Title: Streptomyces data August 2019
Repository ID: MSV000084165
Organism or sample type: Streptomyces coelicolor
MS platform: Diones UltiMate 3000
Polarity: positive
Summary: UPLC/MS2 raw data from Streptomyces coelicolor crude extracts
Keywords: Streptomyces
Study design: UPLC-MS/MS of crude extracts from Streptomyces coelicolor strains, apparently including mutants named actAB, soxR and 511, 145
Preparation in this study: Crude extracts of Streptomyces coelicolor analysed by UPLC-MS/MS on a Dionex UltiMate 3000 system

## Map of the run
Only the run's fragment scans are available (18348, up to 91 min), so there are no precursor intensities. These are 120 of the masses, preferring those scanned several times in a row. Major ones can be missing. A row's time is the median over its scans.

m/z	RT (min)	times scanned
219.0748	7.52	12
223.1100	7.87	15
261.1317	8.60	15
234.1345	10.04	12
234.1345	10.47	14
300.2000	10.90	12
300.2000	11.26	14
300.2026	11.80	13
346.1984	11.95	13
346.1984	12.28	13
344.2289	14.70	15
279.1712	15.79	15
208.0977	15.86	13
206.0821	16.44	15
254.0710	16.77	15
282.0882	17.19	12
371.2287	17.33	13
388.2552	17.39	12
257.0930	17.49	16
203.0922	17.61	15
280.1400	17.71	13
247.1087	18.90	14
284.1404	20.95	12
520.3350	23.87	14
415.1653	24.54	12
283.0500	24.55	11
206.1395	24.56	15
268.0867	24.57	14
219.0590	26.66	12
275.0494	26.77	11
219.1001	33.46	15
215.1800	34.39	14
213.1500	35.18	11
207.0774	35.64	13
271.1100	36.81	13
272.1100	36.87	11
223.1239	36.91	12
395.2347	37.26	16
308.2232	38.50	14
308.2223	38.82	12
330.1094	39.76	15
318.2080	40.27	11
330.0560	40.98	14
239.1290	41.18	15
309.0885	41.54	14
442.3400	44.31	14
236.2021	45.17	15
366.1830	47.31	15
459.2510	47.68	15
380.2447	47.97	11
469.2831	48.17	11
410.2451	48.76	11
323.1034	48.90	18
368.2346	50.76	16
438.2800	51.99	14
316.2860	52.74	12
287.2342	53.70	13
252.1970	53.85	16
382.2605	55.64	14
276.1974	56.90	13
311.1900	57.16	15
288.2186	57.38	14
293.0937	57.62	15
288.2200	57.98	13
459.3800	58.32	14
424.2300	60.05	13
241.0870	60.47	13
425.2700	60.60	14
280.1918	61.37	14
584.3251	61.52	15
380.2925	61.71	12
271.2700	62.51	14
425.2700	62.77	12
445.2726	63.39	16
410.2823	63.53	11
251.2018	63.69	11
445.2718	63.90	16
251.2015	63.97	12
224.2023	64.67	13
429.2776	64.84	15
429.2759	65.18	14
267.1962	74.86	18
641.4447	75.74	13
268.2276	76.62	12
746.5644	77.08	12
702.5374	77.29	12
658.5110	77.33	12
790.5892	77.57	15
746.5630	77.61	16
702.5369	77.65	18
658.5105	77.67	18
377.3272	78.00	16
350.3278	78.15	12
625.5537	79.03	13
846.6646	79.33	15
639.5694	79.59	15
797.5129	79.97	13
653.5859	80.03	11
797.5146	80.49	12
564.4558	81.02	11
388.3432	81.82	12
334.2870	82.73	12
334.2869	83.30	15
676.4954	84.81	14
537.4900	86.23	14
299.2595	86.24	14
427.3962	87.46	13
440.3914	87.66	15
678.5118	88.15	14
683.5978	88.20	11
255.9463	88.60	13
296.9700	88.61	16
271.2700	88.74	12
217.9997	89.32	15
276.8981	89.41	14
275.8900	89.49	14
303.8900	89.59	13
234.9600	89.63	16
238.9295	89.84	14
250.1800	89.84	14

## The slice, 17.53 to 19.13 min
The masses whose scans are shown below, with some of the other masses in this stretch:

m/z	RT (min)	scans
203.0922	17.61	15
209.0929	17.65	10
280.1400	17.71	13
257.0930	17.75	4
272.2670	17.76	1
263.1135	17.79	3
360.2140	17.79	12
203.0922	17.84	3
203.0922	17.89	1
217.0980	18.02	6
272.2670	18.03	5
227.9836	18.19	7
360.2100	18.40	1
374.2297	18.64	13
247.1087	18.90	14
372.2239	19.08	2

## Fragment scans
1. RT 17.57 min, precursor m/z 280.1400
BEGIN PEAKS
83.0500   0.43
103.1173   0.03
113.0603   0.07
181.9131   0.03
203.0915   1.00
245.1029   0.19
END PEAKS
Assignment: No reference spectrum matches. No confident formula. Mass differences fit H2O + NH3 to 245.1029. By mass alone: 113.0603 C6H9O2+, 83.0500 C5H7O+.

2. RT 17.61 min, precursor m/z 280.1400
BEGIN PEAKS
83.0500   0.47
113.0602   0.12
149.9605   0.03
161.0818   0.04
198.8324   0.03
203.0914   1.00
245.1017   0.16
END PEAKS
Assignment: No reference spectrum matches. No confident formula. By mass alone: 113.0602 C6H9O2+, 83.0500 C5H7O+.

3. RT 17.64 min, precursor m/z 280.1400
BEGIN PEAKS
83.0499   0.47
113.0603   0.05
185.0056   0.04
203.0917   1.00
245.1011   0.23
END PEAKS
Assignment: Ion C11H22NO7+, likely [M+NH4]+ of C11H18O7; structure open. Confidence 0.99. Likely class: Carboxylic acids and derivatives.
Peaks: 83.0499 C5H7O+; 113.0603 C6H9O2+; 203.0917 C9H15O5+
Chance of each structure for C11H18O7 [M+NH4]+: [2,2-bis(acetyloxymethyl)-3-hydroxypropyl] acetate, CC(=O)OCC(CO)(COC(C)=O)COC(C)=O (in silico), p=0.14; methyl 2,2-bis(acetyloxymethyl)-4-hydroxybutanoate, COC(=O)C(CCO)(COC(C)=O)COC(C)=O, p=0.08; none of these, p=0.78

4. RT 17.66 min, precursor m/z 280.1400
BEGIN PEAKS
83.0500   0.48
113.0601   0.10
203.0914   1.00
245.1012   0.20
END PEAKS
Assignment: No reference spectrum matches. No confident formula. By mass alone: 113.0601 C6H9O2+, 83.0500 C5H7O+.

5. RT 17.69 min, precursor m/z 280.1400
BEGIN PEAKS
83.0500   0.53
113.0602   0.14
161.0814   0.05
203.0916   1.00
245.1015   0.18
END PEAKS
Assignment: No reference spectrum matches. No confident formula. By mass alone: 113.0602 C6H9O2+, 83.0500 C5H7O+.

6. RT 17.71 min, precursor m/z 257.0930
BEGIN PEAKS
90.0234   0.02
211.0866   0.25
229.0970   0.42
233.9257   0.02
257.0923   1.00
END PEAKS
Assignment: Composition C14H13N2O3+; not identified further. A better scan would help confirm this.

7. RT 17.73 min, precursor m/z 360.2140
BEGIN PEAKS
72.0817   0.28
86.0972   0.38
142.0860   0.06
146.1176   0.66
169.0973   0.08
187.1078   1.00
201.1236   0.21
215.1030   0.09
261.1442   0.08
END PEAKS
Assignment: Best ion formula, uncertain: C16H30N3O6+. This spectrum alone may not be enough to confirm it. Confidence 0.62.
Peaks: 72.0817 C4H10N+; 86.0972 C5H12N+; 146.1176 C7H16NO2+; 169.0973 C8H13N2O2+; 201.1236 C9H17N2O3+; 215.1030 C9H15N2O4+

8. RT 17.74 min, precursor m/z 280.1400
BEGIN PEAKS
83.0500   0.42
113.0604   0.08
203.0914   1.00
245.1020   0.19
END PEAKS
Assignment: Composition C11H22NO7+; not identified further. Another ion of the same compound would help confirm this.

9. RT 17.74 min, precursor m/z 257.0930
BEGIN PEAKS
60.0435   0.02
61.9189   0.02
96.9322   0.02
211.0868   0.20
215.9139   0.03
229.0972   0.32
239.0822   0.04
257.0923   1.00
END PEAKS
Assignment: Best ion formula, uncertain: C14H13N2O3+. A better scan would help confirm this.

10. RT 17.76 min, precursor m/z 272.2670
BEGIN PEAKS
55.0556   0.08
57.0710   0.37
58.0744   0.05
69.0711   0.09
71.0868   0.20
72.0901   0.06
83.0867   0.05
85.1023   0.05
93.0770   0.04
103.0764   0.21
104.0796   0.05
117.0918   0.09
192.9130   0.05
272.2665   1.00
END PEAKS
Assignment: Best ion formula, uncertain: C17H35O2+. The selected precursor is its M+1 isotope peak. Confidence 0.64.

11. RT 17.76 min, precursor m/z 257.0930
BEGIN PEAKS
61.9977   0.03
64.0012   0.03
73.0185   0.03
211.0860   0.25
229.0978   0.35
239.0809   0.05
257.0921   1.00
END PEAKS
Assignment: Ion C14H13N2O3+, likely [M+H]+ of C14H12N2O3; structure open. A better scan would help confirm this. Confidence 0.72.
Peaks: 229.0978 C13H13N2O2+; 257.0921 C14H13N2O3+ (precursor)

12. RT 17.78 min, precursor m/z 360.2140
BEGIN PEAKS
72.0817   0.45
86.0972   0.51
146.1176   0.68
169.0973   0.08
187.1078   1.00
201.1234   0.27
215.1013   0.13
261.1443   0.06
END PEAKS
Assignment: Ion C16H30N3O6+, likely [M+H]+ of C16H29N3O6; structure open. Confidence 1.00. Likely class: Polypeptides.
Peaks: 72.0817 C4H10N+; 86.0972 C5H12N+; 146.1176 C7H16NO2+; 169.0973 C8H13N2O2+

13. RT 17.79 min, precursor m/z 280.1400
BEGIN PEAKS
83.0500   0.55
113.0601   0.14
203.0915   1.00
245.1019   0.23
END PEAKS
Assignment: Best ion formula, uncertain: C11H22NO7+. Another ion of the same compound would help confirm this.

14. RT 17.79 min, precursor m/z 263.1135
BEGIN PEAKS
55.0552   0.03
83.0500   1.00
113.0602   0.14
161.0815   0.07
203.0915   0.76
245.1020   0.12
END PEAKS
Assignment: Comes out with scan 3, and the two masses fit one molecule, C11H18O7, as [M+NH4]+ there and [M+H]+ here. The ion is then C11H19O7+.
Peaks: 83.0500 C5H7O+; 113.0602 C6H9O2+; 161.0815 C7H13O4+

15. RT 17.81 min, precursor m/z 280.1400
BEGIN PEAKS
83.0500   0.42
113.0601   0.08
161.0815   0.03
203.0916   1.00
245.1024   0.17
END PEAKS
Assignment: Ion C11H22NO7+, likely [M+NH4]+ of C11H18O7; structure open.

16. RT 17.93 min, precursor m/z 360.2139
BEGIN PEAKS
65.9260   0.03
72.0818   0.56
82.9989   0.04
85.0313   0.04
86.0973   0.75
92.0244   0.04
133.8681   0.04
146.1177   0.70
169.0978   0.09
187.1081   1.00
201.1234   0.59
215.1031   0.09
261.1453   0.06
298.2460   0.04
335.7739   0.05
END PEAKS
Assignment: Ion C16H30N3O6+, likely [M+H]+ of C16H29N3O6; structure open. Confidence 0.99. Likely class: Polypeptides.
Peaks: 72.0818 C4H10N+; 86.0973 C5H12N+; 92.0244 C4H2N3+; 146.1177 C7H16NO2+; 169.0978 C8H13N2O2+; 187.1081 C8H15N2O3+; 215.1031 C9H15N2O4+; 261.1453 C11H21N2O5+

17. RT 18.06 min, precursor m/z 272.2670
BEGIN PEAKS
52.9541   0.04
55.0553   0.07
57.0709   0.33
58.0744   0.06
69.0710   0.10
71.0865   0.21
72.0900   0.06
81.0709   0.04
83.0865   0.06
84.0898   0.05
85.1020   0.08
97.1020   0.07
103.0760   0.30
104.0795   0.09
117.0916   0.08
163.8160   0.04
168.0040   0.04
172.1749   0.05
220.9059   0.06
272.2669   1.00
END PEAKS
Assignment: Ion C17H35O2+, likely [M+H]+ of C17H34O2; structure open. The selected precursor is its M+1 isotope peak. Confidence 0.90.

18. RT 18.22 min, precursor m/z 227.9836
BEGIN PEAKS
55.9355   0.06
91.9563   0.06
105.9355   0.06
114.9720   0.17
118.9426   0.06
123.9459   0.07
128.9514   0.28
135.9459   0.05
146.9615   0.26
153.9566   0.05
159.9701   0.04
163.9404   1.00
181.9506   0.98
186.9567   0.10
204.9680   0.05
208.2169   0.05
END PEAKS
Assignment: Reads as inorganic or metal-containing ion. Confidence 0.80.

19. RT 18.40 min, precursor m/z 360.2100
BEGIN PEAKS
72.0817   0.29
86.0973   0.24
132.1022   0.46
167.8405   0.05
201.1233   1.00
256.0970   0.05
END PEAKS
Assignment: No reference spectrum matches. No confident formula. By mass alone: 86.0973 C5H12N+, 72.0817 C4H10N+. Commonly read as 86.0973 (leucine or isoleucine immonium), though other structures fit.

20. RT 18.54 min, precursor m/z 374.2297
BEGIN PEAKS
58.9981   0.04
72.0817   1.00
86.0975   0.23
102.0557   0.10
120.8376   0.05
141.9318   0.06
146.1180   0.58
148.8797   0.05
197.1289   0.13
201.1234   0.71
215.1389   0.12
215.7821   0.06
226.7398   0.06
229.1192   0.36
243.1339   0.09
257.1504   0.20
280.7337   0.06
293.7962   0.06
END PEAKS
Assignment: Ion C17H32N3O6+, likely [M+H]+ of C17H31N3O6; structure open. Confidence 0.99.
Peaks: 72.0817 C4H10N+; 86.0975 C5H12N+; 102.0557 C4H8NO2+; 146.1180 C7H16NO2+; 197.1289 C10H17N2O2+; 229.1192 C10H17N2O4+; 257.1504 C12H21N2O4+

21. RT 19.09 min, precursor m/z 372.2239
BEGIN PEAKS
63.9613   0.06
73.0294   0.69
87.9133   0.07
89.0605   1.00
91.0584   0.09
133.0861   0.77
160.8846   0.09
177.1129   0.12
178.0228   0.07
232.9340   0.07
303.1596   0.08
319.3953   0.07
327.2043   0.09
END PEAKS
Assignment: Ion C15H34NO9+, likely [M+NH4]+ of C15H30O9; structure open. Confidence 0.97. Likely class: Carboxylic acids and derivatives.
Peaks: 73.0294 C3H5O2+; 89.0605 C4H9O2+; 133.0861 C6H13O3+; 177.1129 C8H17O4+; 327.2043 C14H31O8+
Chance of each structure for C15H30O9 [M+NH4]+: O=COCCOCCOCCOCCOCCOCCOCCO (in silico), p=0.22; O=C(O)CCOCCOCCOCCOCCOCCOCCO, p=0.05; none of these, p=0.73

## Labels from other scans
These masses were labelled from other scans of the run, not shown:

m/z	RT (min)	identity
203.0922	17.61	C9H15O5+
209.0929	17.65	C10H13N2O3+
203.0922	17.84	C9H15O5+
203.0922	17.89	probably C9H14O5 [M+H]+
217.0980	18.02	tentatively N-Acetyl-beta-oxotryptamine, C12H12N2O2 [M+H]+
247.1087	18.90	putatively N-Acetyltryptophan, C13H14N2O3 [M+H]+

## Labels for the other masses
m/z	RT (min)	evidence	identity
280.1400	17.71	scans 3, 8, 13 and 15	probably C11H18O7 [M+NH4]+
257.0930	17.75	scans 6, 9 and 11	probably C14H12N2O3 [M+H]+
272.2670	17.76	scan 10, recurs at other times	perhaps an isotope peak of C17H35O2+ (perhaps background, or a peak's tail)
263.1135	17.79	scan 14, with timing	probably [M+H]+ of the molecule that gives 280.1400 (C11H18O7)
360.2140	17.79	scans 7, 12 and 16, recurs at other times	probably C16H29N3O6 [M+H]+ (perhaps background, or a peak's tail)
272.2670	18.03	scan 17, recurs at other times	perhaps an isotope peak of C17H35O2+ (perhaps background, or a peak's tail)
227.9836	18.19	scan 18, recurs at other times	probably an inorganic or metal-containing ion (perhaps background, or a peak's tail)
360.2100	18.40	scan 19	unassigned
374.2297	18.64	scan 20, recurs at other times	probably C17H31N3O6 [M+H]+ (perhaps background, or a peak's tail)
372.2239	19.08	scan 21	probably C15H30O9 [M+NH4]+, in a PEG-type series, so probably a contaminant

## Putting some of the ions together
- At 17.71 min, 2 masses probably come from one molecule, C11H18O7: 280.1400 [M+NH4]+ and 263.1135 [M+H]+.